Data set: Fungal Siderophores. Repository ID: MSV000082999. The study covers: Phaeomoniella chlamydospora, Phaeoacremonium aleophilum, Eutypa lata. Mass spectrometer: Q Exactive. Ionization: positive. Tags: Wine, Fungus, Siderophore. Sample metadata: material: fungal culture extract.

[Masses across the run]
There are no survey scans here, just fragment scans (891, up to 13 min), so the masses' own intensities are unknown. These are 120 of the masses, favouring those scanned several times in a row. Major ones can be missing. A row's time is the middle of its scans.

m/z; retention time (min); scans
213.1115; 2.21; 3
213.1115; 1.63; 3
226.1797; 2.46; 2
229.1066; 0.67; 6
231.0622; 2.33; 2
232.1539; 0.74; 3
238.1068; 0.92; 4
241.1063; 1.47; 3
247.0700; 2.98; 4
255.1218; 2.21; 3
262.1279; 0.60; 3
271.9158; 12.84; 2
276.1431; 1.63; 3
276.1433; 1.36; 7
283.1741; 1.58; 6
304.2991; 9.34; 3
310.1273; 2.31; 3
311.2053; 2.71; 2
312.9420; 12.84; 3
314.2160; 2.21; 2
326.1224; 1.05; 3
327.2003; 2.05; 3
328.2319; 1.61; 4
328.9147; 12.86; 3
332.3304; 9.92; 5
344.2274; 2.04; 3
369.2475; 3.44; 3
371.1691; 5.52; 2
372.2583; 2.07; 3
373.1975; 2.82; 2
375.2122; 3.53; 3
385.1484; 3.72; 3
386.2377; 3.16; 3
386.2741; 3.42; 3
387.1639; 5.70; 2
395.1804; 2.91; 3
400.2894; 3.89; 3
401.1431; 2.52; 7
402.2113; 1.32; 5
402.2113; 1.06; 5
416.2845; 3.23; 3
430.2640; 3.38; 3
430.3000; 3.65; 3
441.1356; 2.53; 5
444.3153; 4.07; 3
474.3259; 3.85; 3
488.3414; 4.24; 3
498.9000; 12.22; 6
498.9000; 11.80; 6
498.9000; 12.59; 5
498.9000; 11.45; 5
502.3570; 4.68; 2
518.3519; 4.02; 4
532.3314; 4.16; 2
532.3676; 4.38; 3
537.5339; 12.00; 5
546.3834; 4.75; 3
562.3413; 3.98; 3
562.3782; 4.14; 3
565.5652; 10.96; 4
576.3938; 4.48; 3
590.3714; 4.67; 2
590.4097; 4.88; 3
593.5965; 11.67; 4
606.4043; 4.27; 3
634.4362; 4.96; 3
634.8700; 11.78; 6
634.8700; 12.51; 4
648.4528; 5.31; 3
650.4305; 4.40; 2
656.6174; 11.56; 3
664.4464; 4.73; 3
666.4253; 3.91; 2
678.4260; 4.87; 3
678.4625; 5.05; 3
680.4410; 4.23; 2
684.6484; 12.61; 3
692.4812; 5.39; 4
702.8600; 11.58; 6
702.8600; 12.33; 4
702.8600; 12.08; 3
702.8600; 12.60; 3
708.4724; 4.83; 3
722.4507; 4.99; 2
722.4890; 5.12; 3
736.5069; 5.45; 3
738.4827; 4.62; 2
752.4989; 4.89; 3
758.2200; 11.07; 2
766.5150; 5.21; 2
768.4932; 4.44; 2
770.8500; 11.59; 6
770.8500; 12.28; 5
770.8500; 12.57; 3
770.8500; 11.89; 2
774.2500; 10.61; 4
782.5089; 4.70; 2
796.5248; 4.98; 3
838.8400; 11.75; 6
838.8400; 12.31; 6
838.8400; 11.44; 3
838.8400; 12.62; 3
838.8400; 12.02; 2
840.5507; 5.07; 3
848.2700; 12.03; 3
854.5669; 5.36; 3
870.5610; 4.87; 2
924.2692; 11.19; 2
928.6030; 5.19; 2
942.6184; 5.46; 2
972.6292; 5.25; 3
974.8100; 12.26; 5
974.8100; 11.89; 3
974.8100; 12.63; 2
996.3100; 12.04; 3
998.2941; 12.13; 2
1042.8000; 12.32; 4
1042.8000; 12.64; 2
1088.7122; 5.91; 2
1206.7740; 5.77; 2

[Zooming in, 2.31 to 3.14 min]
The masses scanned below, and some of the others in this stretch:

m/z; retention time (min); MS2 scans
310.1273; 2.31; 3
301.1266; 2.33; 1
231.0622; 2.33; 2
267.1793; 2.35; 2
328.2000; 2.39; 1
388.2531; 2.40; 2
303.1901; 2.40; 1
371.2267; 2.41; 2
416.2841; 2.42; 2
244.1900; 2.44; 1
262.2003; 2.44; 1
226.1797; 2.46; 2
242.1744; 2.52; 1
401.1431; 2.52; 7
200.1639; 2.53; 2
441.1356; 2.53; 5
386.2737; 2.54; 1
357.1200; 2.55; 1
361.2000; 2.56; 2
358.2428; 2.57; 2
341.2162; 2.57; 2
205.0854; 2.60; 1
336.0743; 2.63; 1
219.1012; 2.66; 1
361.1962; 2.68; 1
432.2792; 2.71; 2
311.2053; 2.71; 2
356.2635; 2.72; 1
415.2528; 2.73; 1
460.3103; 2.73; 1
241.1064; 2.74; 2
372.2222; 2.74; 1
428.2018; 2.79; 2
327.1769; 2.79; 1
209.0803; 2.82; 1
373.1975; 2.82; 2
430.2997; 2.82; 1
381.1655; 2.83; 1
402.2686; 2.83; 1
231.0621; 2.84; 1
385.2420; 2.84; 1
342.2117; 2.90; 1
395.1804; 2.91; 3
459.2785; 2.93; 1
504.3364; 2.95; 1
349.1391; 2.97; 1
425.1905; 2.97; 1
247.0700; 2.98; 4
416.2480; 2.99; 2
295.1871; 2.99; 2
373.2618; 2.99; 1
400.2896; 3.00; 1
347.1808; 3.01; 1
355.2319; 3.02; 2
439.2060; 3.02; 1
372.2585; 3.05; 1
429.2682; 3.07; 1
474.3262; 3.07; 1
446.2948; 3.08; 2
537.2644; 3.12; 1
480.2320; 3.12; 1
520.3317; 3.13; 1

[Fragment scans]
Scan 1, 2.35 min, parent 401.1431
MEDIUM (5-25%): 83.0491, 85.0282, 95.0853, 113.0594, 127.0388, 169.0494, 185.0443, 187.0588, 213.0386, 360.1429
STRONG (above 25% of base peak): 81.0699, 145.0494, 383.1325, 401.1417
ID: Tentative composition C18H25O10+.
Fragment ions:
m/z 401.1417 C18H25O10+ (precursor)
m/z 383.1325 C18H23O9+ loss of H2O
m/z 213.0386 C9H9O6+
m/z 187.0588 C8H11O5+
m/z 185.0443 C8H9O5+
m/z 169.0494 C8H9O4+
m/z 145.0494 C6H9O4+
m/z 127.0388 C6H7O3+
m/z 113.0594 C6H9O2+
m/z 95.0853 C7H11+
m/z 85.0282 C4H5O2+
m/z 83.0491 C5H7O+
m/z 81.0699 C6H9+

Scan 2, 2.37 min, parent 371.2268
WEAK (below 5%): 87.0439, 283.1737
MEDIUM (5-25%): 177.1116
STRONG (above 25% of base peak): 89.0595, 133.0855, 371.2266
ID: Composition C16H35O9+; not identified further. Class: Organooxygen compounds.
Fragment ions:
m/z 371.2266 C16H35O9+ (precursor)
m/z 283.1737 C12H27O7+ loss of C4H8O2
m/z 89.0595 C4H9O2+
m/z 87.0439 C4H7O2+

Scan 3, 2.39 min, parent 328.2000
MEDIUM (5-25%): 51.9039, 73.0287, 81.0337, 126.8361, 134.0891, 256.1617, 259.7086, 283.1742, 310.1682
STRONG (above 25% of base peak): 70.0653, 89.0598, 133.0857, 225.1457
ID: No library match. No formula scored well. Small ions: 89.0598 C4H9O2+, 81.0337 C5H5O+, 73.0287 C3H5O2+, 70.0653 C4H8N+.

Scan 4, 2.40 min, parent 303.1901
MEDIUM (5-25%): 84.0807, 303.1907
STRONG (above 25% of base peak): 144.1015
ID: Likely formula C14H26N2O5 ([M+H]+, ion C14H27N2O5+). Class: Carboxylic acids and derivatives.
Fragment ions:
m/z 303.1907 C14H27N2O5+ (precursor)
m/z 144.1015 C7H14NO2+
m/z 84.0807 C5H10N+

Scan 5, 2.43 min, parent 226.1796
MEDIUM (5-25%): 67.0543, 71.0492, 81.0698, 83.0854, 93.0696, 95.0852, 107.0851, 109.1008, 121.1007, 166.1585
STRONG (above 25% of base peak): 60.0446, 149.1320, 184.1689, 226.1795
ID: Composition C13H24NO2+; not identified further.
Fragment ions:
m/z 226.1795 C13H24NO2+ (precursor)
m/z 184.1689 C11H22NO+ loss of C2H2O
m/z 166.1585 C11H20N+ loss of C2H4O2
m/z 149.1320 C11H17+ loss of C2H7NO2
m/z 121.1007 C9H13+
m/z 109.1008 C8H13+
m/z 107.0851 C8H11+
m/z 95.0852 C7H11+
m/z 93.0696 C7H9+
m/z 83.0854 C6H11+
m/z 81.0698 C6H9+
m/z 71.0492 C4H7O+
m/z 67.0543 C5H7+
m/z 60.0446 C2H6NO+

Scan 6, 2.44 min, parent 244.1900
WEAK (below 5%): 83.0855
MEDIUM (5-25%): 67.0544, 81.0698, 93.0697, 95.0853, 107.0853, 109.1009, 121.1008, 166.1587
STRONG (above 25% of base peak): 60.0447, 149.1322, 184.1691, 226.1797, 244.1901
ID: Composition C13H26NO3+; not identified further.
Fragment ions:
m/z 244.1901 C13H26NO3+ (precursor)
m/z 226.1797 C13H24NO2+ loss of H2O
m/z 184.1691 C11H22NO+ loss of C2H4O2
m/z 166.1587 C11H20N+ loss of C2H6O3
m/z 149.1322 C11H17+
m/z 121.1008 C9H13+
m/z 109.1009 C8H13+
m/z 107.0853 C8H11+
m/z 95.0853 C7H11+
m/z 93.0697 C7H9+
m/z 83.0855 C6H11+
m/z 81.0698 C6H9+
m/z 67.0544 C5H7+
m/z 60.0447 C2H6NO+

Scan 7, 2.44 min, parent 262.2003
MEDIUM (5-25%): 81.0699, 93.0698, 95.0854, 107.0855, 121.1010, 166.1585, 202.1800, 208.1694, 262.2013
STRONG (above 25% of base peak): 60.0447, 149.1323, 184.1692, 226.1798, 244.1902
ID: Composition C13H28NO4+; not identified further.
Fragment ions:
m/z 262.2013 C13H28NO4+ (precursor)
m/z 244.1902 C13H26NO3+ loss of H2O
m/z 226.1798 C13H24NO2+ loss of 2 H2O
m/z 208.1694 C13H22NO+ loss of 3 H2O
m/z 202.1800 C11H24NO2+ loss of C2H4O2
m/z 184.1692 C11H22NO+ loss of C2H6O3
m/z 166.1585 C11H20N+
m/z 149.1323 C11H17+
m/z 121.1010 C9H13+
m/z 107.0855 C8H11+
m/z 95.0854 C7H11+
m/z 93.0698 C7H9+
m/z 81.0699 C6H9+
m/z 60.0447 C2H6NO+

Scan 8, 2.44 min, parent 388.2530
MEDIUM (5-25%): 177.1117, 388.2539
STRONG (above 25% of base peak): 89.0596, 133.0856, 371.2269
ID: [M+NH4]+ of C16H34O9: Octaethylene glycol, OCCOCCOCCOCCOCCOCCOCCOCCO. Class: Organooxygen compounds.
Ranked candidates for C16H34O9 [M+NH4]+:
Octaethylene glycol, OCCOCCOCCOCCOCCOCCOCCOCCO (0.92)
none of these (0.08)
Fragment ions:
m/z 388.2539 C16H38NO9+ (precursor)
m/z 371.2269 C16H35O9+ loss of NH3
m/z 89.0596 C4H9O2+ from *CCOCCO

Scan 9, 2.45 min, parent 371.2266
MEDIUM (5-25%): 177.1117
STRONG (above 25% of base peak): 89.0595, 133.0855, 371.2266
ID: Comes out with scan 8, and the two masses fit one molecule, C16H34O9, as [M+NH4]+ there and [M+H]+ here. The ion is then C16H35O9+.
Fragment ions:
m/z 371.2266 C16H35O9+ (precursor)
m/z 89.0595 C4H9O2+

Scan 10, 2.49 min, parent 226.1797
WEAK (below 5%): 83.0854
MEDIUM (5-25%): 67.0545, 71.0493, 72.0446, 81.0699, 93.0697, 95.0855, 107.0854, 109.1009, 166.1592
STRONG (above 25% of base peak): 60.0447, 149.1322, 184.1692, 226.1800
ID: Composition C13H24NO2+; not identified further.
Fragment ions:
m/z 226.1800 C13H24NO2+ (precursor)
m/z 184.1692 C11H22NO+ loss of C2H2O
m/z 166.1592 C11H20N+ loss of C2H4O2
m/z 149.1322 C11H17+ loss of C2H7NO2
m/z 109.1009 C8H13+
m/z 107.0854 C8H11+
m/z 95.0855 C7H11+
m/z 93.0697 C7H9+
m/z 83.0854 C6H11+
m/z 81.0699 C6H9+
m/z 72.0446 C3H6NO+
m/z 71.0493 C4H7O+
m/z 67.0545 C5H7+
m/z 60.0447 C2H6NO+

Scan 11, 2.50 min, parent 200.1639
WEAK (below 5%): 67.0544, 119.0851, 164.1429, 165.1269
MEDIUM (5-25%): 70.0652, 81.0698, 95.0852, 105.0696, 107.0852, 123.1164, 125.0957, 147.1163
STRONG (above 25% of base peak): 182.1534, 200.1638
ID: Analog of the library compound (CCCC(C)CC(CN)CC(=O)O); mass difference +12.0000, +C. So [M+H]+ of C11H21NO2. The formula is firmer than the structure.
Fragment ions:
m/z 200.1638 C11H22NO2+ (precursor)
m/z 182.1534 C11H20NO+ loss of H2O
m/z 165.1269 C11H17O+ loss of H2O + NH3
m/z 164.1429 C11H18N+ loss of 2 H2O
m/z 147.1163 C11H15+ loss of 2 H2O + NH3
m/z 123.1164 C9H15+ loss of C2H7NO2
m/z 119.0851 C9H11+
m/z 107.0852 C8H11+
m/z 105.0696 C8H9+
m/z 95.0852 C7H11+
m/z 81.0698 C6H9+
m/z 67.0544 C5H7+

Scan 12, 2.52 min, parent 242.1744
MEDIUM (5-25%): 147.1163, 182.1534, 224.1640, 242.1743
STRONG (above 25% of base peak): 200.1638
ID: Likely formula C13H23NO3 ([M+H]+, ion C13H24NO3+).
Fragment ions:
m/z 242.1743 C13H24NO3+ (precursor)
m/z 224.1640 C13H22NO2+ loss of H2O
m/z 200.1638 C11H22NO2+ loss of C2H2O
m/z 182.1534 C11H20NO+ loss of C2H4O2
m/z 147.1163 C11H15+

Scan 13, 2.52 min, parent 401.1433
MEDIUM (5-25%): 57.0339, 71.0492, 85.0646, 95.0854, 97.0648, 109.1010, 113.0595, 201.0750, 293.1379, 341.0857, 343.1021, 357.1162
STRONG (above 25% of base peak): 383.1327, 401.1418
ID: Tentative composition C18H25O10+.
Fragment ions:
m/z 401.1418 C18H25O10+ (precursor)
m/z 383.1327 C18H23O9+ loss of H2O
m/z 343.1021 C15H19O9+ loss of C3H6O
m/z 341.0857 C15H17O9+ loss of C3H8O
m/z 293.1379 C16H21O5+
m/z 201.0750 C9H13O5+
m/z 113.0595 C6H9O2+
m/z 109.1010 C8H13+
m/z 97.0648 C6H9O+
m/z 95.0854 C7H11+
m/z 85.0646 C5H9O+
m/z 71.0492 C4H7O+
m/z 57.0339 C3H5O+

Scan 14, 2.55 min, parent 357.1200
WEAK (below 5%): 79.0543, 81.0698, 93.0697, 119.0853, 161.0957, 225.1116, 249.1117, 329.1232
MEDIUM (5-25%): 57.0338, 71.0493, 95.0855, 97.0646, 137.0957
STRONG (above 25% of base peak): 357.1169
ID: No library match. Formula candidates: C15H22N2O6P+, score 0.54. Top candidate: [M+H]+ of C15H21N2O6P. If C15H22N2O6P+: assigned ions: 161.0957 C11H13O+, 137.0957 C9H13O+, 119.0853 C9H11+, 97.0646 C6H9O+, 95.0855 C7H11+, 93.0697 C7H9+, 81.0698 C6H9+, 79.0543 C6H7+, 71.0493 C4H7O+, 57.0338 C3H5O+.

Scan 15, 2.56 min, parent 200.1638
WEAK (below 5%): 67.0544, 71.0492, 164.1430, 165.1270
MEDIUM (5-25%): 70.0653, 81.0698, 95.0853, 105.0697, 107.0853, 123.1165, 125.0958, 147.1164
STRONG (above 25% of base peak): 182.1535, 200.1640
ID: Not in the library, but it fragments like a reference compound (CCCC(C)CC(CN)CC(=O)O) offset by +12.0000 = +C. Likely C11H21NO2, observed as [M+H]+. The scaffold is a hypothesis.
Fragment ions:
m/z 200.1640 C11H22NO2+ (precursor)
m/z 182.1535 C11H20NO+ loss of H2O
m/z 165.1270 C11H17O+ loss of H2O + NH3
m/z 164.1430 C11H18N+ loss of 2 H2O
m/z 147.1164 C11H15+ loss of 2 H2O + NH3
m/z 123.1165 C9H15+ loss of C2H7NO2
m/z 107.0853 C8H11+
m/z 105.0697 C8H9+
m/z 95.0853 C7H11+
m/z 81.0698 C6H9+
m/z 71.0492 C4H7O+
m/z 67.0544 C5H7+

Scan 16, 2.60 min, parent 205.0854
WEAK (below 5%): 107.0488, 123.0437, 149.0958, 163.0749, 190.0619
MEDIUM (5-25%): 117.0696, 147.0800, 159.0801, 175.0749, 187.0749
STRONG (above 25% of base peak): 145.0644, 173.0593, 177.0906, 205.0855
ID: Level 3: related to the [M+H-H2O]+ ion of 1-acetyl-2,4-dimethoxybenzene, COc1ccc(C(C)=O)c(OC)c1, with +C2H2O (+42.0106 Da). That gives C12H13O3+. Suggests an acetyl group added. The formula is firmer than the structure.
Fragment ions:
m/z 205.0855 C12H13O3+ (precursor)
m/z 190.0619 C11H10O3+•
m/z 187.0749 C12H11O2+ loss of H2O
m/z 177.0906 C11H13O2+ loss of CO
m/z 175.0749 C11H11O2+ loss of CH2O
m/z 173.0593 C11H9O2+ loss of CH4O
m/z 163.0749 C10H11O2+ loss of C2H2O
m/z 159.0801 C11H11O+ loss of CH2O2
m/z 149.0958 C10H13O+ loss of C2O2
m/z 147.0800 C10H11O+ loss of C2H2O2
m/z 145.0644 C10H9O+ loss of C2H4O2
m/z 123.0437 C7H7O2+ loss of C5H6O
m/z 117.0696 C9H9+ loss of C3H4O3
m/z 107.0488 C7H7O+ loss of C5H6O2

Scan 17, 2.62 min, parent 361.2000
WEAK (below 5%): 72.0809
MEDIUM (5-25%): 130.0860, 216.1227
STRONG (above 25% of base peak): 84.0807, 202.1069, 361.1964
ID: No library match. No formula scored well. Small ions: 130.0860 C6H12NO2+, 84.0807 C5H10N+.

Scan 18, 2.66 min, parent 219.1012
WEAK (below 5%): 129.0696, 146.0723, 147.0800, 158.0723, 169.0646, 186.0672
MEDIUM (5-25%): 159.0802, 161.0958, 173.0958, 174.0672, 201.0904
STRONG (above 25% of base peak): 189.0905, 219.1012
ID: Composition C13H15O3+; not identified further.
Fragment ions:
m/z 219.1012 C13H15O3+ (precursor)
m/z 201.0904 C13H13O2+ loss of H2O
m/z 189.0905 C12H13O2+ loss of CH2O
m/z 174.0672 C11H10O2+•
m/z 173.0958 C12H13O+ loss of CH2O2
m/z 169.0646 C12H9O+
m/z 161.0958 C11H13O+ loss of C2H2O2
m/z 159.0802 C11H11O+ loss of C2H4O2
m/z 147.0800 C10H11O+ loss of C3H4O2
m/z 129.0696 C10H9+ loss of C3H6O3

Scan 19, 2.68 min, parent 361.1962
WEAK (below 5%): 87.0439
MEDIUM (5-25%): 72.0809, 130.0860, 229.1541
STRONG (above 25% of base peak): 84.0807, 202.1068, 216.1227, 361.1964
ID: Likely formula C16H28N2O7 ([M+H]+, ion C16H29N2O7+). Class: Carboxylic acids and derivatives.
Fragment ions:
m/z 361.1964 C16H29N2O7+ (precursor)
m/z 229.1541 C11H21N2O3+
m/z 216.1227 C10H18NO4+
m/z 202.1068 C9H16NO4+
m/z 130.0860 C6H12NO2+
m/z 87.0439 C4H7O2+
m/z 84.0807 C5H10N+
m/z 72.0809 C4H10N+

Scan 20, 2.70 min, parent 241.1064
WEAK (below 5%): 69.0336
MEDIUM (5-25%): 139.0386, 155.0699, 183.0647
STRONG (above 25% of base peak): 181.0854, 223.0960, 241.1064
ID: Likely formula C12H16O5 ([M+H]+, ion C12H17O5+). Class: Pyrans.
Fragment ions:
m/z 241.1064 C12H17O5+ (precursor)
m/z 223.0960 C12H15O4+ loss of H2O
m/z 183.0647 C9H11O4+ loss of C3H6O
m/z 181.0854 C10H13O3+ loss of C2H4O2
m/z 155.0699 C8H11O3+ loss of C4H6O2
m/z 139.0386 C7H7O3+
m/z 69.0336 C4H5O+

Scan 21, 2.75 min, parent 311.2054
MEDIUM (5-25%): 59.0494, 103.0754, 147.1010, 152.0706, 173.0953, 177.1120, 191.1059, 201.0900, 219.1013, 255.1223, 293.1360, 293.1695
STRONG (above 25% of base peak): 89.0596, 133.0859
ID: Likely formula C14H30O7 ([M+H]+, ion C14H31O7+). Class: Organooxygen compounds.
Ranked candidates for C14H30O7 [M+H]+:
CC(O)COC(C)COCCOCCOCCOCCO (in silico) (0.08)
CC(CO)OCC(C)OCCOCCOCCOCCO (in silico) (0.07)
CC(O)COCCOCCOCCOCCOCC(C)O (in silico) (0.03)
none of these (0.82)
Fragment ions:
m/z 147.1010 C7H15O3+
m/z 103.0754 C5H11O2+
m/z 89.0596 C4H9O2+
m/z 59.0494 C3H7O+

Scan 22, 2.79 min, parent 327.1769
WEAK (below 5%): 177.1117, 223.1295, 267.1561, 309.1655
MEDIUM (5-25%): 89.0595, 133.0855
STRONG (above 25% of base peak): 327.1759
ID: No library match. Formula candidates: C15H28NaO6+, score 0.38. Mass differences fit H2O to 309.1655. Small ions: 89.0595 C4H9O2+.

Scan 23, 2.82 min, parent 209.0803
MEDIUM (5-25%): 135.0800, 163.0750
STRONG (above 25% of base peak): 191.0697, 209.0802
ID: Likely formula C11H12O4 ([M+H]+, ion C11H13O4+).
Fragment ions:
m/z 209.0802 C11H13O4+ (precursor)
m/z 191.0697 C11H11O3+ loss of H2O
m/z 163.0750 C10H11O2+ loss of CH2O2
m/z 135.0800 C9H11O+ loss of C2H2O3

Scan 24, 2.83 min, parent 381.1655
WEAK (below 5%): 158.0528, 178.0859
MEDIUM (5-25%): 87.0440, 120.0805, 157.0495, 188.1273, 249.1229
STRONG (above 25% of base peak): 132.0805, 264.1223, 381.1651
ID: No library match. Formula candidates: C18H25N2O7+, score 0.21. Mass differences fit C5H8O4 to 249.1229. Small ions: 157.0495 C7H9O4+, 132.0805 C9H10N+, 120.0805 C8H10N+, 87.0440 C4H7O2+.

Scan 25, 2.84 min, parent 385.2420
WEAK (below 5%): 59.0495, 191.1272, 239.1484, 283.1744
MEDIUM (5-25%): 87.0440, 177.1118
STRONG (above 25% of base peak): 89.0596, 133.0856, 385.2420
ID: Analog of Nonaethylene glycol (OCCOCCOCCOCCOCCOCCOCCOCCOCCO); mass difference -30.0106, -CH2O. That gives C17H36O9 ([M+H]+). Treat the relationship as a lead only.
Fragment ions:
m/z 385.2420 C17H37O9+ (precursor)
m/z 283.1744 C12H27O7+
m/z 239.1484 C10H23O6+
m/z 191.1272 C9H19O4+
m/z 89.0596 C4H9O2+
m/z 87.0440 C4H7O2+
m/z 59.0495 C3H7O+

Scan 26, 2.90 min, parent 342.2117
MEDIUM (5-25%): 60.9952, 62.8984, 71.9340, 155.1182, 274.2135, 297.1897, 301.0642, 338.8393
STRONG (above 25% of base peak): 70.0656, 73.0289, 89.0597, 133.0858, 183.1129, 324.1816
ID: Composition C14H32NO8+; not identified further. A better scan would help confirm this.
Fragment ions:
m/z 297.1897 C13H29O7+ loss of CH3NO
m/z 89.0597 C4H9O2+
m/z 73.0289 C3H5O2+

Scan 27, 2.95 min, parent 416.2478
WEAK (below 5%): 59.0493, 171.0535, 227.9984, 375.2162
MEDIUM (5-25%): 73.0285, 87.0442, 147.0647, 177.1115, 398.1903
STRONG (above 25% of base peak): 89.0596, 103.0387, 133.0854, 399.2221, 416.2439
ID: Likely formula C17H34O10 ([M+NH4]+, ion C17H38NO10+).
Ranked candidates for C17H34O10 [M+NH4]+:
COC(=O)COCCOCCOCCOCCOCCOCCOCCO (0.37)
O=C(O)CCOCCOCCOCCOCCOCCOCCOCCO (0.07)
none of these (0.56)
Fragment ions:
m/z 416.2439 C17H38NO10+ (precursor)
m/z 399.2221 C17H35O10+ loss of NH3
m/z 147.0647 C6H11O4+
m/z 103.0387 C4H7O3+
m/z 89.0596 C4H9O2+
m/z 87.0442 C4H7O2+
m/z 73.0285 C3H5O2+
m/z 59.0493 C3H7O+

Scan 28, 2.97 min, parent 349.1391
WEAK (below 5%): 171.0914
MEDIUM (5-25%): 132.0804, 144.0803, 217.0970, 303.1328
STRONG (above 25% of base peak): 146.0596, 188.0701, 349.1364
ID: Likely formula C17H20N2O6 ([M+H]+, ion C17H21N2O6+). Class: Carboxylic acids and derivatives.
Fragment ions:
m/z 349.1364 C17H21N2O6+ (precursor)
m/z 303.1328 C16H19N2O4+ loss of CH2O2
m/z 217.0970 C12H13N2O2+
m/z 188.0701 C11H10NO2+
m/z 171.0914 C11H11N2+
m/z 146.0596 C9H8NO+
m/z 144.0803 C10H10N+
m/z 132.0804 C9H10N+

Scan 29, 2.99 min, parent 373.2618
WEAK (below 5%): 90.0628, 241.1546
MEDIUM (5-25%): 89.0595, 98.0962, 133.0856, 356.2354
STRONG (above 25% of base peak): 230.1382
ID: Composition C16H38NO8+; not identified further. The selected precursor is its M+1 isotope peak.

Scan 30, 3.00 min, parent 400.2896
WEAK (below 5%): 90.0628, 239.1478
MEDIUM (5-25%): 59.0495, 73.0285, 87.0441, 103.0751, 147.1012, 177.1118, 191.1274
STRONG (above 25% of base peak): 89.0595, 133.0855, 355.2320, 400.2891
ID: Tentative composition C18H42NO8+.
Fragment ions:
m/z 400.2891 C18H42NO8+ (precursor)
m/z 355.2320 C16H35O8+ loss of C2H7N
m/z 239.1478 C10H23O6+
m/z 191.1274 C9H19O4+
m/z 147.1012 C7H15O3+
m/z 103.0751 C5H11O2+
m/z 89.0595 C4H9O2+
m/z 87.0441 C4H7O2+
m/z 73.0285 C3H5O2+
m/z 59.0495 C3H7O+

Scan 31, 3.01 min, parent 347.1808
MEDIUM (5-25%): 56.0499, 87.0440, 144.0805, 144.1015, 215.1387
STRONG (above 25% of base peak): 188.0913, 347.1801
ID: Likely formula C15H26N2O7 ([M+H]+, ion C15H27N2O7+). Class: Carboxylic acids and derivatives.
Fragment ions:
m/z 347.1801 C15H27N2O7+ (precursor)
m/z 215.1387 C10H19N2O3+
m/z 188.0913 C8H14NO4+
m/z 144.1015 C7H14NO2+
m/z 144.0805 C10H10N+
m/z 87.0440 C4H7O2+
m/z 56.0499 C3H6N+

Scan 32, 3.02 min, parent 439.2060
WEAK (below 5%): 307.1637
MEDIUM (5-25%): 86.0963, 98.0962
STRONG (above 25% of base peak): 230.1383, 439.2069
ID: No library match. No formula scored well. Small ions: 98.0962 C6H12N+, 86.0963 C5H12N+.

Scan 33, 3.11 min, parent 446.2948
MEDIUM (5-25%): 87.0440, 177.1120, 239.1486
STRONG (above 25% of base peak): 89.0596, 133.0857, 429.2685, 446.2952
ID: Likely formula C19H40O10 ([M+NH4]+, ion C19H44NO10+). Class: Organooxygen compounds.
Ranked candidates for C19H40O10 [M+NH4]+:
CC(O)COCCOCCOCCOCCOCCOCCOCCOCCO (0.27)
CC(CO)OCCOCCOCCOCCOCCOCCOCCOCCO (in silico) (0.09)
nonaethylene glycol monomethyl ether, COCCOCCOCCOCCOCCOCCOCCOCCOCCO (0.07)
OCCCOCCOCCOCCOCCOCCOCCOCCOCCO (in silico) (0.04)
none of these (0.53)
Fragment ions:
m/z 446.2952 C19H44NO10+ (precursor)
m/z 429.2685 C19H41O10+ loss of NH3
m/z 239.1486 C10H23O6+
m/z 89.0596 C4H9O2+
m/z 87.0440 C4H7O2+

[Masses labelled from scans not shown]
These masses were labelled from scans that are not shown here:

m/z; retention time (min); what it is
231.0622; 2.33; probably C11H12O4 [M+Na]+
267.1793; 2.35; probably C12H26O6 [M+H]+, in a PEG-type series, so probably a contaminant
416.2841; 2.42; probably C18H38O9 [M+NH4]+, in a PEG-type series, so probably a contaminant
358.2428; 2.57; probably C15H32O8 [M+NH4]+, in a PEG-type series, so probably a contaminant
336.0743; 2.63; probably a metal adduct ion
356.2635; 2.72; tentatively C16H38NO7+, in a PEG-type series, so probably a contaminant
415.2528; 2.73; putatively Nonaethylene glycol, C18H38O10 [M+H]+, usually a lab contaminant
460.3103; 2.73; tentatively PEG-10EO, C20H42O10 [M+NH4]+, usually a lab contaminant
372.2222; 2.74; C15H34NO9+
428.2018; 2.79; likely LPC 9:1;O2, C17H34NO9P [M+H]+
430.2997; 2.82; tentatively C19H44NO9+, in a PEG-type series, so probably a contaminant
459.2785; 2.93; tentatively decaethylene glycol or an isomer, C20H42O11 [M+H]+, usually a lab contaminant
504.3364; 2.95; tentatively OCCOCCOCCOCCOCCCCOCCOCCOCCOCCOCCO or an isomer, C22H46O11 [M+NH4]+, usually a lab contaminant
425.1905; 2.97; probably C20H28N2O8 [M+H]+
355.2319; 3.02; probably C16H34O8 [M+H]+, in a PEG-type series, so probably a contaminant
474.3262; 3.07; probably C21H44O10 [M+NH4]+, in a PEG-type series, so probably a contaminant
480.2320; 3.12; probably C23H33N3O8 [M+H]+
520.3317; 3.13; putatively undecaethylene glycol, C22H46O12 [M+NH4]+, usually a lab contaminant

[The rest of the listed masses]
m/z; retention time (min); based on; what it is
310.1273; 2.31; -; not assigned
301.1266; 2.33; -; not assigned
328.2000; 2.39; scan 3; not assigned
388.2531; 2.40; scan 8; Octaethylene glycol, C16H34O9 [M+NH4]+, usually a lab contaminant
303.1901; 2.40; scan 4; probably C14H26N2O5 [M+H]+
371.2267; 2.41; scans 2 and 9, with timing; probably [M+H]+ of the molecule that gives 388.2531 (Octaethylene glycol), usually a lab contaminant
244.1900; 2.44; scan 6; C13H26NO3+
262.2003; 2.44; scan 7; C13H28NO4+
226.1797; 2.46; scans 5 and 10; C13H24NO2+
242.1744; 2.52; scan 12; probably C13H23NO3 [M+H]+
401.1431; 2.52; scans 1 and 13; tentatively C18H25O10+
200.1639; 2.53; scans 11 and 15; probably C11H21NO2 [M+H]+
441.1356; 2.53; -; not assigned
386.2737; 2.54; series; likely an ethoxylated polymer, one of a series with steps of C2H4O
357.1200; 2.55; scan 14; not assigned
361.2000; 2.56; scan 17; not assigned
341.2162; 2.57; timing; probably [M+H]+ of the molecule that gives 358.2428 (C15H32O8), in a PEG-type series, so probably a contaminant
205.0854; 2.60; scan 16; C12H13O3+
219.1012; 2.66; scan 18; C13H15O3+
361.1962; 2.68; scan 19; probably C16H28N2O7 [M+H]+
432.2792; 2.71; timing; probably [M+NH4]+ of the molecule that gives 415.2528 (putatively Nonaethylene glycol), usually a lab contaminant
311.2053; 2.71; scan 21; probably C14H30O7 [M+H]+, in a PEG-type series, so probably a contaminant
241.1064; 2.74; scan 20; probably C12H16O5 [M+H]+
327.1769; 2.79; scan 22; not assigned
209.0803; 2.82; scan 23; probably C11H12O4 [M+H]+
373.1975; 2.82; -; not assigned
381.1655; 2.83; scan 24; not assigned
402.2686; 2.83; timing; probably [M+NH4]+ of the molecule that gives 385.2420 (C17H36O9)
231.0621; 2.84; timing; probably [M+Na]+ of the molecule that gives 209.0803 (C11H12O4)
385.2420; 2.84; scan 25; probably C17H36O9 [M+H]+
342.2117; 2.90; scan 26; probably C14H32NO8+, in a PEG-type series, so probably a contaminant
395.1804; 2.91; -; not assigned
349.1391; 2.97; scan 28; probably C17H20N2O6 [M+H]+
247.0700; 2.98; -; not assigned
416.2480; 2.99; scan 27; probably C17H34O10 [M+NH4]+
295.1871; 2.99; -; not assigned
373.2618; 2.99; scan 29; perhaps an isotope peak of C16H38NO8+
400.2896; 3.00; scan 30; tentatively C18H42NO8+, in a PEG-type series, so probably a contaminant
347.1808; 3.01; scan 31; probably C15H26N2O7 [M+H]+
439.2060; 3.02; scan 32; not assigned
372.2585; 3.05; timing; probably [M+NH4]+ of the molecule that gives 355.2319 (C16H34O8), in a PEG-type series, so probably a contaminant
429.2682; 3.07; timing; probably [M+H]+ of the molecule that gives 446.2948 (C19H40O10), in a PEG-type series, so probably a contaminant
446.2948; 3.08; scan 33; probably C19H40O10 [M+NH4]+, in a PEG-type series, so probably a contaminant
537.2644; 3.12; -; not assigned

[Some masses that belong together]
- At 2.40 min, 2 masses probably come from one molecule, Octaethylene glycol (C16H34O9), usually a lab contaminant: 388.2531 [M+NH4]+ and 371.2267 [M+H]+.
- At 2.57 min, 2 masses probably come from one molecule, C15H32O8, in a PEG-type series, so probably a contaminant: 358.2428 [M+NH4]+ and 341.2162 [M+H]+.
- At 2.73 min, 2 masses probably come from one molecule, putatively Nonaethylene glycol (C18H38O10), usually a lab contaminant: 415.2528 [M+H]+ and 432.2792 [M+NH4]+.
- At 2.82 min, 2 masses probably come from one molecule, C11H12O4: 209.0803 [M+H]+ and 231.0621 [M+Na]+.
- At 2.84 min, 2 masses probably come from one molecule, C17H36O9: 385.2420 [M+H]+ and 402.2686 [M+NH4]+.
- At 3.02 min, 2 masses probably come from one molecule, C16H34O8, in a PEG-type series, so probably a contaminant: 355.2319 [M+H]+ and 372.2585 [M+NH4]+.
- At 3.08 min, 2 masses probably come from one molecule, C19H40O10, in a PEG-type series, so probably a contaminant: 446.2948 [M+NH4]+ and 429.2682 [M+H]+.